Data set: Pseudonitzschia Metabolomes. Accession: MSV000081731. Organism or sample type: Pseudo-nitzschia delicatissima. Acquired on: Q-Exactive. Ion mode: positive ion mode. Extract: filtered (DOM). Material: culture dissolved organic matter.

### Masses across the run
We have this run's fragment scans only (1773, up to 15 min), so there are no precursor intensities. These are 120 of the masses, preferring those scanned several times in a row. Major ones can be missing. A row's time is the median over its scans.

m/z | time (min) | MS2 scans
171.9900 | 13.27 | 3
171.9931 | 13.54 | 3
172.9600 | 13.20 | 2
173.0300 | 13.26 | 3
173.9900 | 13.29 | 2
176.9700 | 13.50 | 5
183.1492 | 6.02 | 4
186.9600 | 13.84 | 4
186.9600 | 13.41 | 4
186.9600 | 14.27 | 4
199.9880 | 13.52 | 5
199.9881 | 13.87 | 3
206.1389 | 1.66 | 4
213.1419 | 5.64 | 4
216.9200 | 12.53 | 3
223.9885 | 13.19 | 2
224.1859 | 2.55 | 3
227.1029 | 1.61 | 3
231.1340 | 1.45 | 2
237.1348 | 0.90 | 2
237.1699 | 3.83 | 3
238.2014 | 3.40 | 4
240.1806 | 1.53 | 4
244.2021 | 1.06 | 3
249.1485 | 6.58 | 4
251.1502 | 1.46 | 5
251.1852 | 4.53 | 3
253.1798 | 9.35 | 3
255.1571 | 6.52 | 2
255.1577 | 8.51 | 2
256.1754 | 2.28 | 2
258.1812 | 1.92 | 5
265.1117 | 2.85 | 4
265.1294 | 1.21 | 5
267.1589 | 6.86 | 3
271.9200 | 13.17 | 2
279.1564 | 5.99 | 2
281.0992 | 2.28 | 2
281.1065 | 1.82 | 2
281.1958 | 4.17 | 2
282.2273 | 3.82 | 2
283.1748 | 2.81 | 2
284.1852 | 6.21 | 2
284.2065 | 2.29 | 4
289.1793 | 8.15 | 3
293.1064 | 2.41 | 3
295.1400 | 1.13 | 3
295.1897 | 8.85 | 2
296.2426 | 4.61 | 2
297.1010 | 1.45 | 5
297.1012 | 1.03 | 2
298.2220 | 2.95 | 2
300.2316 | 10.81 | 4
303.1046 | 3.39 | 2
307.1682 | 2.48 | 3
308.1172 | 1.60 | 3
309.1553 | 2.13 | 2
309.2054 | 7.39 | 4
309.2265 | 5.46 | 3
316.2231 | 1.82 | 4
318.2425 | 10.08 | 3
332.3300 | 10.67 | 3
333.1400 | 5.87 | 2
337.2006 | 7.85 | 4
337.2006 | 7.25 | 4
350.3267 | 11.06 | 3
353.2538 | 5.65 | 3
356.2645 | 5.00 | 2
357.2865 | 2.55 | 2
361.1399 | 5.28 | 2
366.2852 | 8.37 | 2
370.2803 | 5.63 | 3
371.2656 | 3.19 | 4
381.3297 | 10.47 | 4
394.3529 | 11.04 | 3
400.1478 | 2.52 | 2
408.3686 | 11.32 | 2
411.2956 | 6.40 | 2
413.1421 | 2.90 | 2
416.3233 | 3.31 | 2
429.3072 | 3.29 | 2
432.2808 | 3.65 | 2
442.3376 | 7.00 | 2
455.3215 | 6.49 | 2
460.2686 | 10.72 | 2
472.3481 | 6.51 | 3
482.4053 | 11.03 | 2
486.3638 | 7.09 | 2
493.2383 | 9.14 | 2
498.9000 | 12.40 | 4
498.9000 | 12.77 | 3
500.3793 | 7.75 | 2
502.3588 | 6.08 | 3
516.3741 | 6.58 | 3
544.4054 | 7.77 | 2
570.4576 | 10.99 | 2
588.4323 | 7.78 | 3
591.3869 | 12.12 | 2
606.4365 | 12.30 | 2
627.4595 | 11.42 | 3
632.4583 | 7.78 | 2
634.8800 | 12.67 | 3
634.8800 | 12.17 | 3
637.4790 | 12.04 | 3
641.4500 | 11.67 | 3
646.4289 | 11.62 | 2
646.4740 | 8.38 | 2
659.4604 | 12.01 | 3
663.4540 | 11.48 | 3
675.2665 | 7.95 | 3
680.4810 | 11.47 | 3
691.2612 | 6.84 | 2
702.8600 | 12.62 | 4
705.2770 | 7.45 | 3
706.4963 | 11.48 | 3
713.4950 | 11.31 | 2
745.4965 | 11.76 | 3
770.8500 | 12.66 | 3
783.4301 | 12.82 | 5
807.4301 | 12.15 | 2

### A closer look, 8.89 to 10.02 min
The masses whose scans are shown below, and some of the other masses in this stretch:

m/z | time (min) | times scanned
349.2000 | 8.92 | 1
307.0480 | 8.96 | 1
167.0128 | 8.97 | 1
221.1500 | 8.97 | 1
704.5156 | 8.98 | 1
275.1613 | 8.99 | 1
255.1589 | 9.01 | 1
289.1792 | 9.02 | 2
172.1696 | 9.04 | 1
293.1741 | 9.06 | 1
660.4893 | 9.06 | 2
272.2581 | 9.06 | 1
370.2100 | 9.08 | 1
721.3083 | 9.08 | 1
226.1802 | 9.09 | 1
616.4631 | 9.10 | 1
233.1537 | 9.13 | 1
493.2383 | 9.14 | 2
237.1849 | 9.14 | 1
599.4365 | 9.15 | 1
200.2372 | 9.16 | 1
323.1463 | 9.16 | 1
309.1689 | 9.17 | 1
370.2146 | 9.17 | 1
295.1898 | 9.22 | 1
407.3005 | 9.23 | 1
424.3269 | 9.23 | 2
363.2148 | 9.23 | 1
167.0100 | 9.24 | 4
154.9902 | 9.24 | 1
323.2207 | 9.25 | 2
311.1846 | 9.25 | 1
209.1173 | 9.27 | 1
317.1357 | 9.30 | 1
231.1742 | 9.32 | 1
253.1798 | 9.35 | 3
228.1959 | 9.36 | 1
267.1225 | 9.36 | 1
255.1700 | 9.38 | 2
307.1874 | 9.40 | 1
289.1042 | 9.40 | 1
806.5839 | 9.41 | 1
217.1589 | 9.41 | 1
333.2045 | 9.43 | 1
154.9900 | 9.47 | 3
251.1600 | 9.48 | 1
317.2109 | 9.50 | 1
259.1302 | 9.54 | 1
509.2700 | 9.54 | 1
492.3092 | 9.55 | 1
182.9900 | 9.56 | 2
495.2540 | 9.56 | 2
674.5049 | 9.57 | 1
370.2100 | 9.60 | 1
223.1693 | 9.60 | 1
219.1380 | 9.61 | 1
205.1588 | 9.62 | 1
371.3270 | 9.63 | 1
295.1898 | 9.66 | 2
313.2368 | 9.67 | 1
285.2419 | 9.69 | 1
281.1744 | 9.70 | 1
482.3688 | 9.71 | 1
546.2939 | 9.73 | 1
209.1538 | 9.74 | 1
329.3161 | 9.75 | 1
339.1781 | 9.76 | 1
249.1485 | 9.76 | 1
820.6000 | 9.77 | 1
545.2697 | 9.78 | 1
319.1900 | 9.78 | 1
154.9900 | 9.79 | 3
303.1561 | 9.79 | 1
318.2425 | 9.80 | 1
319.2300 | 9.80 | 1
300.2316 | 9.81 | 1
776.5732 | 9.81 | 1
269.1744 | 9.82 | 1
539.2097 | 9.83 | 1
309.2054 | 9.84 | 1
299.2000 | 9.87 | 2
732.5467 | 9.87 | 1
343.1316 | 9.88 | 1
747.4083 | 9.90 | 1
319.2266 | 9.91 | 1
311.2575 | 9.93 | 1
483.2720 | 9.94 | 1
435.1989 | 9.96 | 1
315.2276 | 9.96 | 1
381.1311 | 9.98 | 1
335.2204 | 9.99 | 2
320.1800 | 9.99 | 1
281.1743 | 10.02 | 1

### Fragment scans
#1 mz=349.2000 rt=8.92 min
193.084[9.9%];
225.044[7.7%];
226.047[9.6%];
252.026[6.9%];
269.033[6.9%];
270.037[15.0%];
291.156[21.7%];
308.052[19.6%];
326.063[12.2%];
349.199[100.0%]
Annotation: Likely formula C18H30O5 ([M+Na]+, ion C18H30NaO5+).

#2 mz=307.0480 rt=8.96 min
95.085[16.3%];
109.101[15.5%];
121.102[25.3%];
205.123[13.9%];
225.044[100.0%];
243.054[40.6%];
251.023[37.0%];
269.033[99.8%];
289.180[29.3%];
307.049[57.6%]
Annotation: Reads as metal adduct ion. A better scan would help confirm this. Confidence 0.85.

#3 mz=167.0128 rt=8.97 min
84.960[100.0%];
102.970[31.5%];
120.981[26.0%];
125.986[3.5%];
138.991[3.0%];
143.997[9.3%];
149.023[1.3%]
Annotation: Reads as inorganic or metal-containing ion. Confidence 0.80.

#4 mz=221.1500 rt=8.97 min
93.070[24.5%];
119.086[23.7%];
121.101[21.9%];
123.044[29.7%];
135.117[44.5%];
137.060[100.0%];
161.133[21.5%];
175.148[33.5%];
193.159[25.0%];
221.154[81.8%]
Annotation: Unknown.

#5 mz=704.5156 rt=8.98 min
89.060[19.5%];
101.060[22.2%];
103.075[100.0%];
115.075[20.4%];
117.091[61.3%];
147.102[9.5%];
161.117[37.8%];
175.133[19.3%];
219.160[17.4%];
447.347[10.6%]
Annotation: Likely formula C34H70O13 ([M+NH4]+, ion C34H74NO13+). Confidence 0.73. Likely class: Organooxygen compounds.
Peak assignments: m/z 175.133 C9H19O3+; m/z 161.117 C8H17O3+; m/z 147.102 C7H15O3+; m/z 117.091 C6H13O2+; m/z 115.075 C6H11O2+; m/z 103.075 C5H11O2+; m/z 101.060 C5H9O2+; m/z 89.060 C4H9O2+

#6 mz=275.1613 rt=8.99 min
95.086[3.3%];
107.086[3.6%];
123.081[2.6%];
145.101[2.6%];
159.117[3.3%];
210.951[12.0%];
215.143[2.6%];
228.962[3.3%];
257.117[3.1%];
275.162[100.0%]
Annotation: Best ion formula, uncertain: C15H24NaO3+. This ion alone may not settle the call.

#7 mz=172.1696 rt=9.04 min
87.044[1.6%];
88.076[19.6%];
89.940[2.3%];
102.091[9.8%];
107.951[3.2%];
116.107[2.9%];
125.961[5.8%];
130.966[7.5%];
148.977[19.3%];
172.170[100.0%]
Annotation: Likely formula C10H21NO ([M+H]+, ion C10H22NO+).

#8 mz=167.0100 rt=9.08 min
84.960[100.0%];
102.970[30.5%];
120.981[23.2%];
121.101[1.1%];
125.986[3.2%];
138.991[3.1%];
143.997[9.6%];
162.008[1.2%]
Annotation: Likely calcium adduct ion: CaC3H8N2O2Na+. Confidence 0.86.

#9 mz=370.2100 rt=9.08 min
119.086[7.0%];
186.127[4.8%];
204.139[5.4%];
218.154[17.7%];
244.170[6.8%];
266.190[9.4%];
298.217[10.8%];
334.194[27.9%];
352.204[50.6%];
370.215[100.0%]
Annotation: Fragments with one fitting formula: 119.086 C9H11+.

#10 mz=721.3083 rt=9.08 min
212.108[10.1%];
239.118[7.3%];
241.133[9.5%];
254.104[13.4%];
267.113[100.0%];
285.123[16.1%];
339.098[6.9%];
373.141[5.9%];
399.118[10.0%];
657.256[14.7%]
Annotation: Candidate ion formulas, none certain: C38H49N4O6S2+ 0.23.

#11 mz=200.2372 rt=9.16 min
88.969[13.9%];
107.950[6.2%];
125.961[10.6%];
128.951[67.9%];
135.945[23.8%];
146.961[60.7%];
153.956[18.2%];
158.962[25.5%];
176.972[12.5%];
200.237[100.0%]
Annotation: Best ion formula, uncertain: C13H30N+. The call may need more than this one scan. Much of the strong signal is not assigned to this ion.

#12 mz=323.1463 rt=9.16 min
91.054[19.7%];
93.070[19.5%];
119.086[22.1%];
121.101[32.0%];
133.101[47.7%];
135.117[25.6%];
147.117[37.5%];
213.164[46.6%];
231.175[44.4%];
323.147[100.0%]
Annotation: Best ion formula, uncertain: C15H24NaO6+. A better scan would help confirm this. Confidence 0.80.
Peak assignments: m/z 323.147 precursor; m/z 147.117 C11H15+; m/z 135.117 C10H15+; m/z 133.101 C10H13+; m/z 121.101 C9H13+; m/z 119.086 C9H11+; m/z 93.070 C7H9+; m/z 91.054 C7H7+

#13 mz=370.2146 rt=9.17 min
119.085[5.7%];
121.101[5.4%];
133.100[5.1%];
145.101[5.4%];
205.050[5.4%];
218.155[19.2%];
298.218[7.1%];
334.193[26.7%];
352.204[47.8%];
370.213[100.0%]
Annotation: Best ion formula, uncertain: C20H33ClNO3+. A better scan would help confirm this. Confidence 0.81.
Peak assignments: m/z 370.213 precursor; m/z 352.204 C20H31ClNO2+; m/z 334.193 C20H29ClNO+; m/z 298.218 C20H28NO+; m/z 218.155 C14H20NO+; m/z 145.101 C11H13+; m/z 133.100 C10H13+; m/z 121.101 C9H13+; m/z 119.085 C9H11+

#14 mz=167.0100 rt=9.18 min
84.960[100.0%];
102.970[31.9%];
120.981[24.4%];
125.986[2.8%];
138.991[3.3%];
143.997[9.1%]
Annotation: Likely calcium adduct ion: CaC3H8N2O2Na+. Confidence 0.86.

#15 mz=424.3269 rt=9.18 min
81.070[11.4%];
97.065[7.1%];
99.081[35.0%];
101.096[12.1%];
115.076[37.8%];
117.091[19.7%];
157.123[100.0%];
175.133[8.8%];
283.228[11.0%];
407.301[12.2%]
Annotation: Tentatively C=CCOCC(C)OCC(C)OCC(C)OCC(C)OCC(C)OCC(C)O (C21H42O7, [M+NH4]+). Confidence 0.63. Likely class: Organooxygen compounds.
Peak assignments: m/z 407.301 C21H43O7+; m/z 175.133 C9H19O3+; m/z 157.123 C9H17O2+; m/z 117.091 C6H13O2+; m/z 115.076 C6H11O2+; m/z 101.096 C6H13O+; m/z 99.081 C6H11O+; m/z 97.065 C6H9O+; m/z 81.070 C6H9+
Chance of each structure for C21H42O7 [M+NH4]+: C=CCOCC(C)OCC(C)OCC(C)OCC(C)OCC(C)OCC(C)O (0.63); not listed (0.37)

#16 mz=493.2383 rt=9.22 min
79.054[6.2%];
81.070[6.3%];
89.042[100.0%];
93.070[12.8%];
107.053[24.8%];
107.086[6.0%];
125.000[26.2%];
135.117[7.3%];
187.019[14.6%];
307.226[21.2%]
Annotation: Fragments with one fitting formula: 135.117 C10H15+, 107.086 C8H11+, 93.070 C7H9+, 81.070 C6H9+, 79.054 C6H7+.

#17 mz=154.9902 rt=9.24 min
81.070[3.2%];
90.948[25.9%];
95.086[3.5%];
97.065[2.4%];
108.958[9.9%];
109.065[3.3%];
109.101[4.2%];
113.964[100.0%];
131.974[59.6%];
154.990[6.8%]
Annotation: Likely iron adduct ion: FeC4H7N2O+. Confidence 0.92.

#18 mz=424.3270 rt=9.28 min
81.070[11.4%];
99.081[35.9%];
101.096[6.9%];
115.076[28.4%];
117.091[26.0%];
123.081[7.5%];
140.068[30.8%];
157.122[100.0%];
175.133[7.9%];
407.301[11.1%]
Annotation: Tentatively C=CCOCC(C)OCC(C)OCC(C)OCC(C)OCC(C)OCC(C)O (C21H42O7, [M+NH4]+). Confidence 0.61. Likely class: Organooxygen compounds.
Peak assignments: m/z 407.301 C21H43O7+; m/z 175.133 C9H19O3+; m/z 157.122 C9H17O2+; m/z 123.081 C8H11O+; m/z 117.091 C6H13O2+; m/z 115.076 C6H11O2+; m/z 101.096 C6H13O+; m/z 99.081 C6H11O+; m/z 81.070 C6H9+
Chance of each structure for C21H42O7 [M+NH4]+: C=CCOCC(C)OCC(C)OCC(C)OCC(C)OCC(C)OCC(C)O (0.61); not listed (0.39)

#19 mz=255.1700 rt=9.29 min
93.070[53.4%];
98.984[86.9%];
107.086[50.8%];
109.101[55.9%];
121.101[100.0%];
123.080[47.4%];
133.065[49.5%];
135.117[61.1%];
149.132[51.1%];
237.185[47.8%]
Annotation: Fragments with one fitting formula: 149.132 C11H17+, 135.117 C10H15+, 123.080 C8H11O+, 121.101 C9H13+, 109.101 C8H13+, 107.086 C8H11+, 93.070 C7H9+.

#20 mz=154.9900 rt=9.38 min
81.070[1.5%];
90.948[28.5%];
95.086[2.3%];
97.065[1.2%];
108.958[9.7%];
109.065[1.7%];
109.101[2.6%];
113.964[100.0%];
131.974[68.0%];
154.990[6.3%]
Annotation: Likely iron adduct ion: FeC4H7N2O+. Confidence 0.92.

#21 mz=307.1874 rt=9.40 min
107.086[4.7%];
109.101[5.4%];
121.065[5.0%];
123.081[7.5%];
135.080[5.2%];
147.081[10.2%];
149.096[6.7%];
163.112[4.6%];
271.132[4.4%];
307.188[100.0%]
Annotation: Best ion formula, uncertain: C16H28NaO4+. This ion alone may not settle the call. Confidence 0.84.
Peak assignments: m/z 307.188 precursor; m/z 163.112 C11H15O+; m/z 149.096 C10H13O+; m/z 147.081 C10H11O+; m/z 135.080 C9H11O+; m/z 123.081 C8H11O+; m/z 121.065 C8H9O+; m/z 109.101 C8H13+; m/z 107.086 C8H11+

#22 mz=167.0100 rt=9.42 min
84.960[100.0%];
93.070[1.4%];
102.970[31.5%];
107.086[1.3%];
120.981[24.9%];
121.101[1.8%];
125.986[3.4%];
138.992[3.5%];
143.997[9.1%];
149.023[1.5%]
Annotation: Likely calcium adduct ion: CaC3H8N2O2Na+. Confidence 0.86.

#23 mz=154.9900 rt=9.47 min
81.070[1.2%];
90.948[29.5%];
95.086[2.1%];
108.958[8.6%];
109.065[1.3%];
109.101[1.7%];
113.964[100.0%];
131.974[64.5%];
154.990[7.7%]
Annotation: Likely iron adduct ion: FeC4H7N2O+. Confidence 0.92.

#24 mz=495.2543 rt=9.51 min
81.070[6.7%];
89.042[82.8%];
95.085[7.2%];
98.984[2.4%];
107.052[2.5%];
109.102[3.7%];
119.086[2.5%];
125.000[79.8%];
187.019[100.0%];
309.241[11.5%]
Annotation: Best ion formula, uncertain: C20H36N6NaO7+. The call may need more than this one scan. Confidence 0.65.
Peak assignments: m/z 95.085 C7H11+; m/z 81.070 C6H9+

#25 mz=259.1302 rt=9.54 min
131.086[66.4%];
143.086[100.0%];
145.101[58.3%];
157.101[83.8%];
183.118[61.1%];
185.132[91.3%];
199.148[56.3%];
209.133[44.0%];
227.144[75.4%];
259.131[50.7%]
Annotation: Likely formula C14H20O3 ([M+Na]+, ion C14H20NaO3+). This ion alone may not settle the call. Confidence 0.74.
Peak assignments: m/z 259.131 precursor; m/z 185.132 C14H17+; m/z 183.118 C14H15+; m/z 157.101 C12H13+; m/z 145.101 C11H13+; m/z 143.086 C11H11+; m/z 131.086 C10H11+

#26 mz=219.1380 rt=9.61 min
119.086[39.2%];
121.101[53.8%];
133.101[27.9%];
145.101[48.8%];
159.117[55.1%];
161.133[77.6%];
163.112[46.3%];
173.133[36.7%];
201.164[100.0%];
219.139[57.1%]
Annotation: Ion formula C14H19O2+; adduct and structure open. Confidence 1.00.
Peak assignments: m/z 219.139 precursor; m/z 173.133 C13H17+; m/z 163.112 C11H15O+; m/z 161.133 C12H17+; m/z 159.117 C12H15+; m/z 145.101 C11H13+; m/z 133.101 C10H13+; m/z 121.101 C9H13+; m/z 119.086 C9H11+

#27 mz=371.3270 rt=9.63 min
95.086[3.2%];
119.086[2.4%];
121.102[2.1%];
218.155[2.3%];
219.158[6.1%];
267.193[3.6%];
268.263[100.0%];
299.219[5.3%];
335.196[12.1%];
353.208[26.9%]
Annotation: Ion formula C21H43N2O3+; adduct and structure open. Confidence 0.99.
Peak assignments: m/z 268.263 C17H34NO+

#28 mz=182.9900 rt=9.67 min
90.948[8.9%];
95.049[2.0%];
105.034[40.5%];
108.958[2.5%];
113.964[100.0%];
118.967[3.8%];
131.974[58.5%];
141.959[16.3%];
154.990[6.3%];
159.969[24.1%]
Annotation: Reads as inorganic or metal-containing ion. Confidence 0.80.

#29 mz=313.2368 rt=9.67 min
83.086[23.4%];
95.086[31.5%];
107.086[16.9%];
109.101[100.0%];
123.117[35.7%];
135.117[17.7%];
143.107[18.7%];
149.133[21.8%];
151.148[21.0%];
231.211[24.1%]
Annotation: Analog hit: Nephrosteranic acid | CCCCCCCCCCCC1OC(=O)C(C)C1C(=O)O | [M+H]+ | delta +14.0157 | +CH2. Likely C18H32O4, observed as [M+H]+. The formula is firmer than the structure.
Peak assignments: m/z 231.211 C17H27+; m/z 151.148 C11H19+; m/z 149.133 C11H17+; m/z 135.117 C10H15+; m/z 123.117 C9H15+; m/z 109.101 C8H13+; m/z 107.086 C8H11+; m/z 95.086 C7H11+; m/z 83.086 C6H11+

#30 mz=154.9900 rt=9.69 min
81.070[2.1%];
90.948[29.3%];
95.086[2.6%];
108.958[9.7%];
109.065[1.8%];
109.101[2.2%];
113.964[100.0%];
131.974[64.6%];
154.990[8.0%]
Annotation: Likely iron adduct ion: FeC4H7N2O+. Confidence 0.92.

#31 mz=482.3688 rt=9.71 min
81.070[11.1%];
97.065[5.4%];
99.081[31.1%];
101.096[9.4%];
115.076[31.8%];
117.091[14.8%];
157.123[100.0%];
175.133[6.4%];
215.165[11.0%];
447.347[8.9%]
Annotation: Likely formula C24H48O8 ([M+NH4]+, ion C24H52NO8+). Confidence 0.92.
Peak assignments: m/z 215.165 C12H23O3+; m/z 175.133 C9H19O3+; m/z 157.123 C9H17O2+; m/z 117.091 C6H13O2+; m/z 115.076 C6H11O2+; m/z 101.096 C6H13O+; m/z 99.081 C6H11O+; m/z 97.065 C6H9O+; m/z 81.070 C6H9+

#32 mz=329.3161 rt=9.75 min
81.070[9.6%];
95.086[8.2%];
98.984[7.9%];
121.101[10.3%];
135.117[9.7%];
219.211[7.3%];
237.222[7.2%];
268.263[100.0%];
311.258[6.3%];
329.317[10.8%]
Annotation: Tentatively N,N-dimethyl-3-(tetradecanoylamino)propan-1-amine oxide, CCCCCCCCCCCCCC(=O)NCCC[N+](C)(C)[O-] or a related isomer (C19H40N2O2, [M+H]+). A better scan would help confirm this. Confidence 0.66.
Peak assignments: m/z 329.317 precursor; m/z 268.263 C17H34NO+; m/z 237.222 C16H29O+; m/z 219.211 C16H27+; m/z 135.117 C10H15+; m/z 121.101 C9H13+; m/z 95.086 C7H11+; m/z 81.070 C6H9+

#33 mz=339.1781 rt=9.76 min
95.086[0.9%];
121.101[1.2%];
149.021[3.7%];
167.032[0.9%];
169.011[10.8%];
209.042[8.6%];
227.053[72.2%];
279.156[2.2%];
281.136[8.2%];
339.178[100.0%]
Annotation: Likely formula C16H28O6 ([M+Na]+, ion C16H28NaO6+). Confidence 0.93.
Peak assignments: m/z 339.178 precursor; m/z 281.136 C13H22NaO5+; m/z 227.053 C8H12NaO6+; m/z 209.042 C8H10NaO5+; m/z 169.011 C5H6NaO5+; m/z 149.021 C6H6NaO3+

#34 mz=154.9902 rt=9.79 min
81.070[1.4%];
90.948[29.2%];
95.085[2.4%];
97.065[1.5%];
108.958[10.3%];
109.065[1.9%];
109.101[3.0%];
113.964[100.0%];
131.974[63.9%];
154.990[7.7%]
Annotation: Likely iron adduct ion: FeC4H7N2O+. Confidence 0.92.

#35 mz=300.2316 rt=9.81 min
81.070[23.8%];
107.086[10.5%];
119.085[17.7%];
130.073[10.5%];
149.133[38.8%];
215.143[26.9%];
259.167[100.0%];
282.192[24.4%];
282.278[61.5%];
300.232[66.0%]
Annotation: Best ion formula, uncertain: C20H30NO+. A better scan would help confirm this.

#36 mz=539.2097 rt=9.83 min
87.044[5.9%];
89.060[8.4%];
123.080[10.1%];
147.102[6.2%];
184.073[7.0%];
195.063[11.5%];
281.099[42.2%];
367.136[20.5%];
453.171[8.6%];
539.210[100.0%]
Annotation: Ion formula C24H36NaO12+; adduct and structure open. Confidence 1.00.
Peak assignments: m/z 539.210 precursor; m/z 367.136 C16H24NaO8+; m/z 281.099 C12H18NaO6+; m/z 195.063 C8H12NaO4+; m/z 147.102 C7H15O3+; m/z 123.080 C8H11O+; m/z 89.060 C4H9O2+; m/z 87.044 C4H7O2+

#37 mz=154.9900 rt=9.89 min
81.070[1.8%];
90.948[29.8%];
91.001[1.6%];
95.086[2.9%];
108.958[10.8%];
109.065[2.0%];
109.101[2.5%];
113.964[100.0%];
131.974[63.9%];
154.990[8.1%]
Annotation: Likely iron adduct ion: FeC4H7N2O+. Confidence 0.92.

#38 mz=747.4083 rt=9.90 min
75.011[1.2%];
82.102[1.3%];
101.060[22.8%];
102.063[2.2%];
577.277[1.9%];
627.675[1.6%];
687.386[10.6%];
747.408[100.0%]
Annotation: Best ion formula, uncertain: C42H60NaO10+. Confidence 0.77.
Peak assignments: m/z 747.408 precursor; m/z 687.386 C40H56NaO8+; m/z 577.277 C32H42NaO8+; m/z 101.060 C5H9O2+
Chance of each structure for C42H60O10 [M+Na]+: COC(=O)C12CC(=O)C=C(C)CCC=C(C)C(=O)CC(C(C)C)C(=O)C1CC(C)=C1CC(OC(C)=O)C(O)C3CCC(C)(O)C(CCC(C)=CC12)O3 (0.20); not listed (0.80)

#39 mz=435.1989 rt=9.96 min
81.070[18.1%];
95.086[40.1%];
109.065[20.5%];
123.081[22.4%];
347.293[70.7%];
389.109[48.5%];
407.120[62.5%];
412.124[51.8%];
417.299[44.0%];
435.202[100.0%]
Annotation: Best ion formula, uncertain: C21H32NaO8+. This ion alone may not settle the call.

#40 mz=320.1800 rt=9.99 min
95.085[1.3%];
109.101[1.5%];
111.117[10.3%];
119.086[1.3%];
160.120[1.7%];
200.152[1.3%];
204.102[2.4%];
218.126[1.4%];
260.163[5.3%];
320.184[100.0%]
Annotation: Fragments with one fitting formula: 119.086 C9H11+, 111.117 C8H15+, 109.101 C8H13+, 95.085 C7H11+.

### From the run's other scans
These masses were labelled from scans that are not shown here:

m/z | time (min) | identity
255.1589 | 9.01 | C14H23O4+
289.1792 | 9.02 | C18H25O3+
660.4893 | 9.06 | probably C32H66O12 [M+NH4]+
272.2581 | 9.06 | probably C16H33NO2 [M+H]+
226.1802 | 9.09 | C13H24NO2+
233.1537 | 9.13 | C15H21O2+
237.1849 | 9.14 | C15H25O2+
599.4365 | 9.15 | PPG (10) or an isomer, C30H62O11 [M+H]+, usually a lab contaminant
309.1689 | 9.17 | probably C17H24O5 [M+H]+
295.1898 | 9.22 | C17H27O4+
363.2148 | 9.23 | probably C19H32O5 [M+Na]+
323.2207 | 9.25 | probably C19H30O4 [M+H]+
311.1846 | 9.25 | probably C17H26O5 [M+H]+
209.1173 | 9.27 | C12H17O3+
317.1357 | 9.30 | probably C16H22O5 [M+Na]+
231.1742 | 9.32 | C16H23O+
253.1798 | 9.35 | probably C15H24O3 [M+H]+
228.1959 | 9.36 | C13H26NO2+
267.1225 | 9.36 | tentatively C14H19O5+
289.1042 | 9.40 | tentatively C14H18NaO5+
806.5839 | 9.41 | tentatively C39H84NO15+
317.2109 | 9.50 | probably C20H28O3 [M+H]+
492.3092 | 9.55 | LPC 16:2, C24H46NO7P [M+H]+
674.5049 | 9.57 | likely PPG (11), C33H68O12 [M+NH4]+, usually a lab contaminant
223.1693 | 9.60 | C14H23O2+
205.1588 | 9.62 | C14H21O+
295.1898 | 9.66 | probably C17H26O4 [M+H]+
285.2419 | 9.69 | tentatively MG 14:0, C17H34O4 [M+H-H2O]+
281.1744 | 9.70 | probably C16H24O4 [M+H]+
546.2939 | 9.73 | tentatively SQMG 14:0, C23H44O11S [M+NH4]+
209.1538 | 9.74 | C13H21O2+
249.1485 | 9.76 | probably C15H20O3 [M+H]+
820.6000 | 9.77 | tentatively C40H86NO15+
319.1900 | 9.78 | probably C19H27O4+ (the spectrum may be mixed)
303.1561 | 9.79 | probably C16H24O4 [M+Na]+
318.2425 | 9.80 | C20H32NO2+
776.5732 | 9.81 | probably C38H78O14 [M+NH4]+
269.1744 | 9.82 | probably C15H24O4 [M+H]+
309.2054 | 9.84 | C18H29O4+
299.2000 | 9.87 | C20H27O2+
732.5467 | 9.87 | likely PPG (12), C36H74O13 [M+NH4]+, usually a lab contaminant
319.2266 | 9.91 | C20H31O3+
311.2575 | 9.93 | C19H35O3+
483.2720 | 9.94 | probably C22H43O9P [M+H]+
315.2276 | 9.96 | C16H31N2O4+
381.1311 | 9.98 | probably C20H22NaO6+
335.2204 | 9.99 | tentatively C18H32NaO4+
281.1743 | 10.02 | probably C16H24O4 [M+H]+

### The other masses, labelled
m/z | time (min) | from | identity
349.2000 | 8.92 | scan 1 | probably C18H30O5 [M+Na]+
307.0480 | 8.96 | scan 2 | probably a metal adduct ion
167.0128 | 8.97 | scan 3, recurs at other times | probably an inorganic or metal-containing ion (perhaps background, or a peak's tail)
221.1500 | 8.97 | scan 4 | unknown
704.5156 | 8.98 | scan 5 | probably C34H70O13 [M+NH4]+
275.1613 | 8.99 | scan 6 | tentatively C15H24NaO3+
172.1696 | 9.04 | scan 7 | probably C10H21NO [M+H]+
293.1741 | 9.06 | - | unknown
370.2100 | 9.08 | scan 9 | unknown
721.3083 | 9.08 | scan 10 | unknown
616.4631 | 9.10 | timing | probably [M+NH4]+ of the molecule that gives 599.4365 (PPG (10) or an isomer), usually a lab contaminant
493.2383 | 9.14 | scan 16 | unknown
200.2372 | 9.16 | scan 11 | tentatively C13H30N+ (the spectrum may be mixed)
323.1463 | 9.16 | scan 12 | tentatively C15H24NaO6+
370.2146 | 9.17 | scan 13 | tentatively C20H33ClNO3+
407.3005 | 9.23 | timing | probably [M+H]+ of the molecule that gives 424.3269 (tentatively C=CCOCC(C)OCC(C)OCC(C)OCC(C)OCC(C)OCC(C)O), usually a lab contaminant
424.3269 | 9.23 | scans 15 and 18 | tentatively C=CCOCC(C)OCC(C)OCC(C)OCC(C)OCC(C)OCC(C)O, C21H42O7 [M+NH4]+, usually a lab contaminant
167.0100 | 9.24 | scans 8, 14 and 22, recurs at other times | probably a calcium adduct ion (perhaps background, or a peak's tail)
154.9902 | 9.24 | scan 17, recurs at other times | probably an iron adduct ion (perhaps background, or a peak's tail)
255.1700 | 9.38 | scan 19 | unknown
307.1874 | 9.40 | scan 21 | tentatively C16H28NaO4+
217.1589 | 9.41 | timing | probably [M+H-2H2O]+ of the molecule that gives 253.1798 (C15H24O3)
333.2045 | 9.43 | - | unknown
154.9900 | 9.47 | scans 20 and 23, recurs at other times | probably an iron adduct ion (perhaps background, or a peak's tail)
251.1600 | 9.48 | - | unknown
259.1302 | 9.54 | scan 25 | probably C14H20O3 [M+Na]+
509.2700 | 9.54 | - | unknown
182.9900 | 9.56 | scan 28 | probably an inorganic or metal-containing ion
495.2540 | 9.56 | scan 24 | tentatively C20H36N6NaO7+
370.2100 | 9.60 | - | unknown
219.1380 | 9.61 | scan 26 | C14H19O2+
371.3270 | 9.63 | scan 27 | C21H43N2O3+
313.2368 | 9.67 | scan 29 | probably C18H32O4 [M+H]+
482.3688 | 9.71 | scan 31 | probably C24H48O8 [M+NH4]+
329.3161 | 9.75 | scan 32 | tentatively N,N-dimethyl-3-(tetradecanoylamino)propan-1-amine oxide or an isomer, C19H40N2O2 [M+H]+, usually a lab contaminant
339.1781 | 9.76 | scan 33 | probably C16H28O6 [M+Na]+
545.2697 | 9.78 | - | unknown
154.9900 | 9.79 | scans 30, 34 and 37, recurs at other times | probably an iron adduct ion (perhaps background, or a peak's tail)
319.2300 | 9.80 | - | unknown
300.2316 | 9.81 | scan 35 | tentatively C20H30NO+
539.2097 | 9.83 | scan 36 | C24H36NaO12+
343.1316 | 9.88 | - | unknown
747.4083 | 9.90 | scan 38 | tentatively C42H60NaO10+
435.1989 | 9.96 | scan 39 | tentatively C21H32NaO8+
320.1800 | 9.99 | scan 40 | unknown

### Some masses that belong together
- At 9.15 min, 2 masses probably come from one molecule, PPG (10) or an isomer (C30H62O11), usually a lab contaminant: 599.4365 [M+H]+ and 616.4631 [M+NH4]+.
- At 9.23 min, 2 masses probably come from one molecule, tentatively C=CCOCC(C)OCC(C)OCC(C)OCC(C)OCC(C)OCC(C)O (C21H42O7), usually a lab contaminant: 424.3269 [M+NH4]+ and 407.3005 [M+H]+.
- At 9.35 min, 2 masses probably come from one molecule, C15H24O3: 253.1798 [M+H]+ and 217.1589 [M+H-2H2O]+.